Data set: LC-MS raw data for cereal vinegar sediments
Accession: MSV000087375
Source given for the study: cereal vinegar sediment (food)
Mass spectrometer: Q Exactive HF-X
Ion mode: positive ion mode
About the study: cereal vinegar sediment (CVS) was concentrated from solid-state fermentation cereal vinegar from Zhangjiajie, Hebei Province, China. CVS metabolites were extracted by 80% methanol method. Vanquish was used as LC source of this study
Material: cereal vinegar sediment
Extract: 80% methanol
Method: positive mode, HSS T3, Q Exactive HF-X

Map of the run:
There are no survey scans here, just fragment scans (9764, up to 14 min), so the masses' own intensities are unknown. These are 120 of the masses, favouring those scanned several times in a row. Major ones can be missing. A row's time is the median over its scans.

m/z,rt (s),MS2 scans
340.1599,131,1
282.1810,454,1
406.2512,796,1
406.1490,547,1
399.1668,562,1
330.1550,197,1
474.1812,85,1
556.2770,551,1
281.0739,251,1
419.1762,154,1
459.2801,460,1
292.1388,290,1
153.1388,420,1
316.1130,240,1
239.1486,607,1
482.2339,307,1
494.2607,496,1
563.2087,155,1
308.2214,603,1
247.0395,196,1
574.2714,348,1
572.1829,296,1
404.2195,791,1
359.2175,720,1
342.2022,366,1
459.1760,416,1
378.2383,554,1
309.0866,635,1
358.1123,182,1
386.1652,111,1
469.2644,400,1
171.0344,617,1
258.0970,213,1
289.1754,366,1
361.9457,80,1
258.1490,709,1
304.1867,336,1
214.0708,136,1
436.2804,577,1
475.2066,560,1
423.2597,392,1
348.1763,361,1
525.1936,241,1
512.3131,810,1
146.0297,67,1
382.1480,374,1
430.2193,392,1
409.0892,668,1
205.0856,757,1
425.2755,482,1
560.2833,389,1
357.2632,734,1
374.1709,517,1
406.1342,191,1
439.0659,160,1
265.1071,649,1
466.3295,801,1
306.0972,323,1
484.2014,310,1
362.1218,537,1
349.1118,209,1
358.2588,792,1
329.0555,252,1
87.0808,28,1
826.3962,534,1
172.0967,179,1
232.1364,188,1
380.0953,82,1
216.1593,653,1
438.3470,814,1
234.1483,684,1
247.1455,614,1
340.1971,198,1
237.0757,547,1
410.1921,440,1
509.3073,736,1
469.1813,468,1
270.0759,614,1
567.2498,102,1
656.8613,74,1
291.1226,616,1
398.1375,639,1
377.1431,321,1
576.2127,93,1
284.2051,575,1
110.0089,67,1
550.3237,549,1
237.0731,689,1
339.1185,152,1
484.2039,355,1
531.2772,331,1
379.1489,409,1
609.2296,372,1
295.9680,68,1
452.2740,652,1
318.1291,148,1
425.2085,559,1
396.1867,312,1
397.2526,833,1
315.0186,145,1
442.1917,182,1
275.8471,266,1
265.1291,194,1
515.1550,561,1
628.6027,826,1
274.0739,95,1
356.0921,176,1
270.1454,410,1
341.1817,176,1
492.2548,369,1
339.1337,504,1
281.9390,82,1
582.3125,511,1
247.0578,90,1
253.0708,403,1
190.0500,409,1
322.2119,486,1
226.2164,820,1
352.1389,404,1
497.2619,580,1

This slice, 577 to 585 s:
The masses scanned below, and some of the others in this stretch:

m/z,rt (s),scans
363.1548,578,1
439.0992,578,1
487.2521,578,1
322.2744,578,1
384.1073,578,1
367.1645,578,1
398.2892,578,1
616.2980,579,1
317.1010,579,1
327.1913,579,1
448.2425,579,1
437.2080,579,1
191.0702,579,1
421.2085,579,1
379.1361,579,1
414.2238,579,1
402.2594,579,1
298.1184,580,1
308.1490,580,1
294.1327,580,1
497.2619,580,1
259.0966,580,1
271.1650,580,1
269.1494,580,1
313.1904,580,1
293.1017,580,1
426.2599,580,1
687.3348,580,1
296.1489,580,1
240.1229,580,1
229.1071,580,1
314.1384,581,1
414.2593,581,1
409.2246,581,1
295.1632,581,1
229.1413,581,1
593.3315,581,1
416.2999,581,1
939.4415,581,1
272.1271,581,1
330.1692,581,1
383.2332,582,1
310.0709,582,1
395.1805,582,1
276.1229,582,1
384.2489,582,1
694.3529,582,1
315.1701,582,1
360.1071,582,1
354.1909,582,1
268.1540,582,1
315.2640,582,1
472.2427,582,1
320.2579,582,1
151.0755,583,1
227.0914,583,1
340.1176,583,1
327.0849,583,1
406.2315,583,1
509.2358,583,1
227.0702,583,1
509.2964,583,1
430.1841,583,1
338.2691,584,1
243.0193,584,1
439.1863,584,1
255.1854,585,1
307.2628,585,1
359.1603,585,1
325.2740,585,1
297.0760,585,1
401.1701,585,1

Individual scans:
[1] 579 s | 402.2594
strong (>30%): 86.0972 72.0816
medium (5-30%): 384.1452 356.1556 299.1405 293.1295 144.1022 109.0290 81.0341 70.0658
Tentative composition C19H36N3O6+. Confidence 0.55.
Peak assignments:
  70.0658 = C4H8N+
  72.0816 = C4H10N+
  81.0341 = C5H5O+
  86.0972 = C5H12N+
  109.0290 = C6H5O2+
  144.1022 = C7H14NO2+

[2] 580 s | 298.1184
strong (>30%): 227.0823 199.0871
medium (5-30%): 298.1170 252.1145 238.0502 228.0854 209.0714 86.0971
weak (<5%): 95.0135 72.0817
Tentatively Cc1nc(C(=O)NC(C)C(=O)O)cc2c1[nH]c1ccccc12 (C16H15N3O3, [M+H]+). Confidence 0.56.
Ranked candidates for C16H15N3O3 [M+H]+:
  Cc1nc(C(=O)NC(C)C(=O)O)cc2c1[nH]c1ccccc12: 0.56
  none of these: 0.44
Peak assignments:
  199.0871 = C12H11N2O+ (loss of C4H5NO2)
  209.0714 = C13H9N2O+ (loss of C3H7NO2)
  227.0823 = C13H11N2O2+ (loss of C3H5NO)
  238.0502 = C14H8NO3+ (loss of C2H8N2)
  252.1145 = C15H14N3O+ (loss of CH2O2)
  298.1170 = C16H16N3O3+ precursor

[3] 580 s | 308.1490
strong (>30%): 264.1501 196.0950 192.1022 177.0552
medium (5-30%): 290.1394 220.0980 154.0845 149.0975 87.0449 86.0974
Losses from the precursor: H2O to 290.1394. Low-mass fragments fit 87.0449 C4H7O2+, 86.0974 C5H12N+.

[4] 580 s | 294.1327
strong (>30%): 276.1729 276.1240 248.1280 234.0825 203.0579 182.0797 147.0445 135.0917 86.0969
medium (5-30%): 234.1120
Tentative composition C15H20NO5+. Another ion of the same compound would help confirm this.

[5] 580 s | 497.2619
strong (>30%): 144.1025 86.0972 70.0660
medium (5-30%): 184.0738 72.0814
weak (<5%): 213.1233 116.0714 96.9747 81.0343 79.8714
Low-mass fragments fit 144.1025 C7H14NO2+, 86.0972 C5H12N+, 72.0814 C4H10N+, 70.0660 C4H8N+. Often a marker: 70.0660 (proline immonium); isomers are possible. Ranked ion formulas (unconfirmed): C26H38N2NaO6+, score 0.09.

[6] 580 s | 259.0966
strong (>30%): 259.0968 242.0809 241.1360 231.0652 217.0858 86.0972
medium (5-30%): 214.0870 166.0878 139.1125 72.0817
Low-mass fragments fit 139.1125 C9H15O+, 86.0972 C5H12N+, 72.0817 C4H10N+. Often a marker: 86.0972 (leucine or isoleucine immonium); isomers are possible.

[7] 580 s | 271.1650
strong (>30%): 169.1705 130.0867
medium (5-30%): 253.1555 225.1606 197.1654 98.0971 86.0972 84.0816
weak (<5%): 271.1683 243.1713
Composition C13H23N2O4+; not identified further. Confidence 1.00. Likely class: Carboxylic acids and derivatives.
Peak assignments:
  84.0816 = C5H10N+ (loss of C8H13NO4)
  86.0972 = C5H12N+ (loss of C8H11NO4)
  98.0971 = C6H12N+ (loss of C7H11NO4)
  130.0867 = C6H12NO2+ (loss of C7H11NO2)
  169.1705 = C10H21N2+ (loss of C3H2O4)
  197.1654 = C11H21N2O+ (loss of C2H2O3)
  225.1606 = C12H21N2O2+ (loss of CH2O2)
  253.1555 = C13H21N2O3+ (loss of H2O)
  271.1683 = C13H23N2O4+ precursor

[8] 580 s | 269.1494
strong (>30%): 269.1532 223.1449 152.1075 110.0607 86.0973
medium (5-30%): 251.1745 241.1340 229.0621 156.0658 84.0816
Likely formula C13H20N2O4 ([M+H]+, ion C13H21N2O4+). Confidence 0.85. Likely class: Carboxylic acids and derivatives.
Peak assignments:
  84.0816 = C5H10N+ (loss of C8H11NO4)
  86.0973 = C5H12N+ (loss of C8H9NO4)
  110.0607 = C6H8NO+ (loss of C7H13NO3)
  152.1075 = C9H14NO+ (loss of C4H7NO3)
  156.0658 = C7H10NO3+ (loss of C6H11NO)
  223.1449 = C12H19N2O2+ (loss of CH2O2)
  269.1532 = C13H21N2O4+ precursor

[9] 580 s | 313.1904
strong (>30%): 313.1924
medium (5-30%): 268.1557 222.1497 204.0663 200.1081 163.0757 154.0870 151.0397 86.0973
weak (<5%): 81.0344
Low-mass fragments fit 154.0870 C8H12NO2+, 86.0973 C5H12N+, 81.0344 C5H5O+. Often a marker: 86.0973 (leucine or isoleucine immonium); isomers are possible.

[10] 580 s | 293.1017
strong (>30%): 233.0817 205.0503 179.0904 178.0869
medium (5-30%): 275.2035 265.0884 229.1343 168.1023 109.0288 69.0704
Likely formula C15H16O6 ([M+H]+, ion C15H17O6+). Confidence 0.81.
Peak assignments:
  69.0704 = C5H9+
  109.0288 = C6H5O2+ (loss of C9H12O4)
  205.0503 = C11H9O4+ (loss of C4H8O2)
  233.0817 = C13H13O4+ (loss of C2H4O2)

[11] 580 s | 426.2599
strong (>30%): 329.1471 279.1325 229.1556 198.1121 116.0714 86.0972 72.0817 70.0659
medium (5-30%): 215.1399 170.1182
Low-mass fragments fit 170.1182 C9H16NO2+, 116.0714 C5H10NO2+, 86.0972 C5H12N+, 70.0659 C4H8N+. Often a marker: 86.0972 (leucine or isoleucine immonium), 70.0659 (proline immonium); isomers are possible.

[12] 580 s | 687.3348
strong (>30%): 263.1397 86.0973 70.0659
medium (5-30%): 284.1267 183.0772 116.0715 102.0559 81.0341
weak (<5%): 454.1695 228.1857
Likely formula C33H46N6O10 ([M+H]+, ion C33H47N6O10+). Confidence 0.75. Likely class: Polypeptides.
Peak assignments:
  70.0659 = C4H8N+
  81.0341 = C5H5O+
  86.0973 = C5H12N+
  102.0559 = C4H8NO2+
  116.0715 = C5H10NO2+
  183.0772 = C8H11N2O3+
  263.1397 = C14H19N2O3+

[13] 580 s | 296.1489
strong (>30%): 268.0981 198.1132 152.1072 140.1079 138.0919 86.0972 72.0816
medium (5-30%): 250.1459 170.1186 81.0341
Likely formula C15H21NO5 ([M+H]+, ion C15H22NO5+). Confidence 0.80.
Peak assignments:
  72.0816 = C4H10N+
  81.0341 = C5H5O+
  86.0972 = C5H12N+
  138.0919 = C8H12NO+ (loss of C7H10O4)
  140.1079 = C8H14NO+ (loss of C7H8O4)
  152.1072 = C9H14NO+ (loss of C6H8O4)
  170.1186 = C9H16NO2+ (loss of C6H6O3)
  198.1132 = C10H16NO3+ (loss of C5H6O2)
  250.1459 = C14H20NO3+ (loss of CH2O2)

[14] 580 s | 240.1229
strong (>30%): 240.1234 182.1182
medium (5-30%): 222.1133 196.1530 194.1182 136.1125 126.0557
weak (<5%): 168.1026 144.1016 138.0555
Likely formula C12H17NO4 ([M+H]+, ion C12H18NO4+). Confidence 0.96. Likely class: Carboxylic acids and derivatives.
Peak assignments:
  126.0557 = C6H8NO2+ (loss of C6H10O2)
  136.1125 = C9H14N+ (loss of C3H4O4)
  138.0555 = C7H8NO2+ (loss of C5H10O2)
  168.1026 = C9H14NO2+ (loss of C3H4O2)
  182.1182 = C10H16NO2+ (loss of C2H2O2)
  194.1182 = C11H16NO2+ (loss of CH2O2)
  222.1133 = C12H16NO3+ (loss of H2O)
  240.1234 = C12H18NO4+ precursor

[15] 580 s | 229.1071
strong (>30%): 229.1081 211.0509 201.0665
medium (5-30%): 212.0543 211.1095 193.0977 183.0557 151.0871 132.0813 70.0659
Low-mass fragments fit 151.0871 C8H11N2O+, 132.0813 C9H10N+, 70.0659 C4H8N+. Often a marker: 70.0659 (proline immonium); isomers are possible.

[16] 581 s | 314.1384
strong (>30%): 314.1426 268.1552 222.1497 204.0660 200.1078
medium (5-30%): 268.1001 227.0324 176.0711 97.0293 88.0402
Low-mass fragments fit 97.0293 C5H5O2+, 88.0402 C3H6NO2+.

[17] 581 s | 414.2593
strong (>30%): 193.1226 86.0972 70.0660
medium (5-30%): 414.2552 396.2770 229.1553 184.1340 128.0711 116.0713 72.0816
Low-mass fragments fit 128.0711 C6H10NO2+, 116.0713 C5H10NO2+, 86.0972 C5H12N+, 72.0816 C4H10N+, 70.0660 C4H8N+. Often a marker: 86.0972 (leucine or isoleucine immonium), 70.0660 (proline immonium); isomers are possible. Ranked ion formulas (unconfirmed): C20H36N3O6+, score 0.47.

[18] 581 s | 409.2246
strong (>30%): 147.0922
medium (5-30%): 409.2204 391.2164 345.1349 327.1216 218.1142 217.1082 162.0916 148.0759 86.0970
Losses from the precursor: H2O to 391.2164. Low-mass fragments fit 147.0922 C9H11N2+, 86.0970 C5H12N+. Ranked ion formulas (unconfirmed): C22H34ClN2O3+, score 0.10.

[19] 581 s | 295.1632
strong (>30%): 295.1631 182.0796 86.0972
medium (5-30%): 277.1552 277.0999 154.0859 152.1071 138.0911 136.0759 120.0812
Losses from the precursor: H2O to 277.1552. Low-mass fragments fit 86.0972 C5H12N+. Often a marker: 86.0972 (leucine or isoleucine immonium); isomers are possible.

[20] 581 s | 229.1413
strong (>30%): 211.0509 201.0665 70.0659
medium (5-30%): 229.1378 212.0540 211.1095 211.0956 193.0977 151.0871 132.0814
Low-mass fragments fit 132.0814 C9H10N+, 70.0659 C4H8N+. Often a marker: 70.0659 (proline immonium); isomers are possible.

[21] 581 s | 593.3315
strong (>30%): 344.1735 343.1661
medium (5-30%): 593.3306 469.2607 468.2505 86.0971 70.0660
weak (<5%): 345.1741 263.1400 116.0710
Likely formula C33H44N4O6 ([M+H]+, ion C33H45N4O6+). Confidence 0.73. Likely class: Tetrapyrroles and derivatives.
Ranked candidates for C33H44N4O6 [M+H]+:
  CCC1=C(C)C(Cc2[nH]c(C=C3N=C(CC4NC(=O)C(C)C4CC)C(C)=C3CCC(=O)O)c(CCC(=O)O)c2C)NC1=O (in silico): 0.16
  none of these: 0.84
Peak assignments:
  70.0660 = C4H8N+
  86.0971 = C5H12N+
  343.1661 = C19H23N2O4+
  344.1735 = C19H24N2O4+•
  468.2505 = C26H34N3O5+ (loss of C7H11NO)
  469.2607 = C28H37O6+ (loss of C5H8N4)
  593.3306 = C33H45N4O6+ precursor

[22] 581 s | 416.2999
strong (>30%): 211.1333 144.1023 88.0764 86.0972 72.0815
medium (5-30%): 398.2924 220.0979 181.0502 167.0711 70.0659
Likely formula C22H41NO6 ([M+H]+, ion C22H42NO6+). Confidence 0.83.
Peak assignments:
  70.0659 = C4H8N+
  72.0815 = C4H10N+
  86.0972 = C5H12N+
  88.0764 = C4H10NO+
  144.1023 = C7H14NO2+
  167.0711 = C9H11O3+
  181.0502 = C9H9O4+
  211.1333 = C12H19O3+
  220.0979 = C12H14NO3+
  398.2924 = C22H40NO5+ (loss of H2O)

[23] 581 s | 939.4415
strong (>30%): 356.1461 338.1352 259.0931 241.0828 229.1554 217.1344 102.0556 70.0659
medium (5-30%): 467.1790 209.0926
Low-mass fragments fit 102.0556 C4H8NO2+, 70.0659 C4H8N+. Often a marker: 70.0659 (proline immonium); isomers are possible.

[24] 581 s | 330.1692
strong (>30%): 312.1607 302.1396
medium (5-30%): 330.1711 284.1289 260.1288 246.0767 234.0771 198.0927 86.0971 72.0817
Likely formula C19H23NO4 ([M+H]+, ion C19H24NO4+). Confidence 0.83.
Peak assignments:
  72.0817 = C4H10N+
  86.0971 = C5H12N+
  198.0927 = C13H12NO+ (loss of C6H12O3)
  234.0771 = C12H12NO4+ (loss of C7H12)
  246.0767 = C13H12NO4+ (loss of C6H12)
  260.1288 = C15H18NO3+ (loss of C4H6O)
  284.1289 = C17H18NO3+ (loss of C2H6O)
  302.1396 = C17H20NO4+ (loss of C2H4)
  312.1607 = C19H22NO3+ (loss of H2O)
  330.1711 = C19H24NO4+ precursor

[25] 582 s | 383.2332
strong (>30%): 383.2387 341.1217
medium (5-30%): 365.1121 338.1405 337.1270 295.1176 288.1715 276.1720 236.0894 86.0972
Low-mass fragments fit 86.0972 C5H12N+. Often a marker: 86.0972 (leucine or isoleucine immonium); isomers are possible.

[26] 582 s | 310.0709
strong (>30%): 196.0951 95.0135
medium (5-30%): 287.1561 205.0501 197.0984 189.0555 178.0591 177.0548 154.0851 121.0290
Tentative composition C17H12NO5+. Confidence 0.79.
Peak assignments:
  95.0135 = C5H3O2+
  121.0290 = C7H5O2+ (loss of C10H7NO3)
  189.0555 = C11H9O3+ (loss of C6H3NO2)
  205.0501 = C11H9O4+ (loss of C6H3NO)

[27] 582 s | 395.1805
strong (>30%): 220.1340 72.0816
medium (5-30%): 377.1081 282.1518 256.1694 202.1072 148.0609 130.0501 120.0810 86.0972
Tentative composition C19H27N2O7+. Another ion of the same compound would help confirm this. Confidence 0.51.
Peak assignments:
  72.0816 = C4H10N+
  86.0972 = C5H12N+
  120.0810 = C8H10N+
  130.0501 = C5H8NO3+
  148.0609 = C5H10NO4+
  220.1340 = C13H18NO2+ (loss of C6H9NO5)

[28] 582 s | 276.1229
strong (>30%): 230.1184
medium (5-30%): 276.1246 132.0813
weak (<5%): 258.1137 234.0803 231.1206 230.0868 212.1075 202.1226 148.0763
Likely formula C15H17NO4 ([M+H]+, ion C15H18NO4+). Confidence 0.84.
Peak assignments:
  132.0813 = C9H10N+ (loss of C6H8O4)
  202.1226 = C13H16NO+ (loss of C2H2O3)
  230.1184 = C14H16NO2+ (loss of CH2O2)
  258.1137 = C15H16NO3+ (loss of H2O)
  276.1246 = C15H18NO4+ precursor

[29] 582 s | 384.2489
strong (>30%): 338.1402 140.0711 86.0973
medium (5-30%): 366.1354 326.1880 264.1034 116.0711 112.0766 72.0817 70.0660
Composition C19H34N3O5+; not identified further. Another ion of the same compound would help confirm this.

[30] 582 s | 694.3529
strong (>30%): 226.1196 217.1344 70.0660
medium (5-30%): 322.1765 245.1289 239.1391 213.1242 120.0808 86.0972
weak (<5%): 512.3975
Low-mass fragments fit 120.0808 C8H10N+, 86.0972 C5H12N+, 70.0660 C4H8N+. Often a marker: 70.0660 (proline immonium); isomers are possible.

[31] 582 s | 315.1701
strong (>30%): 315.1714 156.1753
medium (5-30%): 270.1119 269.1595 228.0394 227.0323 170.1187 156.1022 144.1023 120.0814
Tentative composition C18H23N2O3+.

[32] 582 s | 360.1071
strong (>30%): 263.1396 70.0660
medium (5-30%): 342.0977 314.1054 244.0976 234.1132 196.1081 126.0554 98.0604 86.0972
Losses from the precursor: H2O to 342.0977. Low-mass fragments fit 126.0554 C6H8NO2+, 98.0604 C5H8NO+, 86.0972 C5H12N+, 70.0660 C4H8N+. Often a marker: 86.0972 (leucine or isoleucine immonium), 70.0660 (proline immonium); isomers are possible.

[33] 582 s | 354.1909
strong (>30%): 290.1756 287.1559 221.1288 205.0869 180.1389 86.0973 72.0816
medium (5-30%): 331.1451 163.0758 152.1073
Likely formula C18H27NO6 ([M+H]+, ion C18H28NO6+). Confidence 0.95. Likely class: Carboxylic acids and derivatives.
Peak assignments:
  72.0816 = C4H10N+
  86.0973 = C5H12N+
  152.1073 = C9H14NO+
  163.0758 = C10H11O2+ (loss of C8H17NO4)
  180.1389 = C11H18NO+ (loss of C7H10O5)
  205.0869 = C12H13O3+ (loss of C6H15NO3)
  290.1756 = C17H24NO3+ (loss of CH2O2 + H2O)

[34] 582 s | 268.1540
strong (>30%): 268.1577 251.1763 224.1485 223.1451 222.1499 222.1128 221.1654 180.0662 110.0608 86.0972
Losses from the precursor: CH2O2 to 222.1499, C2H6O to 222.1128. Low-mass fragments fit 110.0608 C6H8NO+, 86.0972 C5H12N+. Often a marker: 86.0972 (leucine or isoleucine immonium); isomers are possible.

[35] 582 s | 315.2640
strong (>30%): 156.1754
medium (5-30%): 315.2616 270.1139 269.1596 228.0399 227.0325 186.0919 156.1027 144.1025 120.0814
Likely formula C17H34N2O3 ([M+H]+, ion C17H35N2O3+). Confidence 0.97. Likely class: Carboxylic acids and derivatives.
Peak assignments:
  120.0814 = C8H10N+
  144.1025 = C7H14NO2+ (loss of C10H21NO)
  156.1027 = C8H14NO2+ (loss of C9H21NO)
  156.1754 = C10H22N+ (loss of C7H13NO3)

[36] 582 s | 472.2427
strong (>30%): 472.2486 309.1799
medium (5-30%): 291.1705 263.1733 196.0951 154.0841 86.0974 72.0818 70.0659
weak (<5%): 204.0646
Low-mass fragments fit 86.0974 C5H12N+, 70.0659 C4H8N+. Often a marker: 86.0974 (leucine or isoleucine immonium); isomers are possible.

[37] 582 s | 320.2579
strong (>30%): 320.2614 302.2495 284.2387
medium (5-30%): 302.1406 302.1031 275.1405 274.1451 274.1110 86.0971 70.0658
Likely formula C20H33NO2 ([M+H]+, ion C20H34NO2+). Confidence 0.87.
Peak assignments:
  70.0658 = C4H8N+
  86.0971 = C5H12N+
  284.2387 = C20H30N+ (loss of 2 H2O)
  302.2495 = C20H32NO+ (loss of H2O)
  320.2614 = C20H34NO2+ precursor

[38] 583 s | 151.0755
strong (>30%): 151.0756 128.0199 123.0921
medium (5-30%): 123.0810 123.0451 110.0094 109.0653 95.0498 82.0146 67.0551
Composition C9H11O2+; not identified further. Possibly formed in the source.

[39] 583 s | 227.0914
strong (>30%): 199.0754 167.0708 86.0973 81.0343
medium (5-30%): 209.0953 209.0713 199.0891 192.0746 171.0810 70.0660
Losses from the precursor: C2H4O2 to 167.0708, C6H10O4 to 81.0343. Low-mass fragments fit 81.0343 C5H5O+, 70.0660 C4H8N+.

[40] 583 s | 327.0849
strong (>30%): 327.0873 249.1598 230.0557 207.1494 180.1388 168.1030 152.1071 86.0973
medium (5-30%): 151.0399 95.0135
Low-mass fragments fit 168.1030 C9H14NO2+, 95.0135 C5H3O2+, 86.0973 C5H12N+. Often a marker: 86.0973 (leucine or isoleucine immonium); isomers are possible.

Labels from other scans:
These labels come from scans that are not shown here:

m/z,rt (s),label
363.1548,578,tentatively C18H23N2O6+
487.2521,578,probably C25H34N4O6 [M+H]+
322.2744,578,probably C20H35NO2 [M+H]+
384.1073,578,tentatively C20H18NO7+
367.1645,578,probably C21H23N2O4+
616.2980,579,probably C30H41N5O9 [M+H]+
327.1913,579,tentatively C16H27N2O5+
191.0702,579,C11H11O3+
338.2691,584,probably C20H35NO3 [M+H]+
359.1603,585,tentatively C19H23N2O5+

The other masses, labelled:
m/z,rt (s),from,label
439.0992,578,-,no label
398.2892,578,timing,probably [M+H-H2O]+ of the molecule that gives 416.2999 (C22H41NO6)
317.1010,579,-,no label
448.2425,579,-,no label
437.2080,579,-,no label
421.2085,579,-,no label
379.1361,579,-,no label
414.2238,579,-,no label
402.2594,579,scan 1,tentatively C19H36N3O6+
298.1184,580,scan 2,"tentatively Cc1nc(C(=O)NC(C)C(=O)O)cc2c1[nH]c1ccccc12, C16H15N3O3 [M+H]+"
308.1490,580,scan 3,no label
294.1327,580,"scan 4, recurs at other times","tentatively C15H20NO5+ (perhaps background, or a peak's tail)"
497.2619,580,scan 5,no label
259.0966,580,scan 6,no label
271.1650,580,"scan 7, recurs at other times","C13H23N2O4+ (perhaps background, or a peak's tail)"
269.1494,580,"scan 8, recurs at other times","probably C13H20N2O4 [M+H]+ (perhaps background, or a peak's tail)"
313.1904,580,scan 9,no label
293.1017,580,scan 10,probably C15H16O6 [M+H]+
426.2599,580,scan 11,no label
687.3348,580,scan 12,probably C33H46N6O10 [M+H]+
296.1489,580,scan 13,probably C15H21NO5 [M+H]+
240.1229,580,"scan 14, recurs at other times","probably C12H17NO4 [M+H]+ (perhaps background, or a peak's tail)"
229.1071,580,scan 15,no label
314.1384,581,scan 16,no label
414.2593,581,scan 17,no label
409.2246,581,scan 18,no label
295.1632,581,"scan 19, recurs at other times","no label (perhaps background, or a peak's tail)"
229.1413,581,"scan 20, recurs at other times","no label (perhaps background, or a peak's tail)"
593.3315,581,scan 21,probably C33H44N4O6 [M+H]+
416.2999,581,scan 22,probably C22H41NO6 [M+H]+
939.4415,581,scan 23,no label
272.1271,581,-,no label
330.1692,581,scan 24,probably C19H23NO4 [M+H]+
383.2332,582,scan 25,no label
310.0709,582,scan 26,tentatively C17H12NO5+
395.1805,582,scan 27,tentatively C19H27N2O7+
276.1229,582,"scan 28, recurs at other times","probably C15H17NO4 [M+H]+ (perhaps background, or a peak's tail)"
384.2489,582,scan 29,probably C19H34N3O5+
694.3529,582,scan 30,no label
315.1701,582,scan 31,tentatively C18H23N2O3+
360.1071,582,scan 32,no label
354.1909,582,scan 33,probably C18H27NO6 [M+H]+
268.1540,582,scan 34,no label
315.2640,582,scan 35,probably C17H34N2O3 [M+H]+
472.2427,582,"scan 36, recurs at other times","no label (perhaps background, or a peak's tail)"
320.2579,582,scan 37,probably C20H33NO2 [M+H]+
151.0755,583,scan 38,probably C9H11O2+
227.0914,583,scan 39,no label
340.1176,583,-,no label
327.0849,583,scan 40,no label
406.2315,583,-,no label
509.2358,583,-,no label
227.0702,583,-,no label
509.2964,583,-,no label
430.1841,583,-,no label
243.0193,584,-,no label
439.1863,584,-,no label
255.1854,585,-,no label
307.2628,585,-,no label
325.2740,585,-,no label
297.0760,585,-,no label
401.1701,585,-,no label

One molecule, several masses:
- At 581 s, 2 masses probably come from one molecule, C22H41NO6: 416.2999 [M+H]+ and 398.2892 [M+H-H2O]+.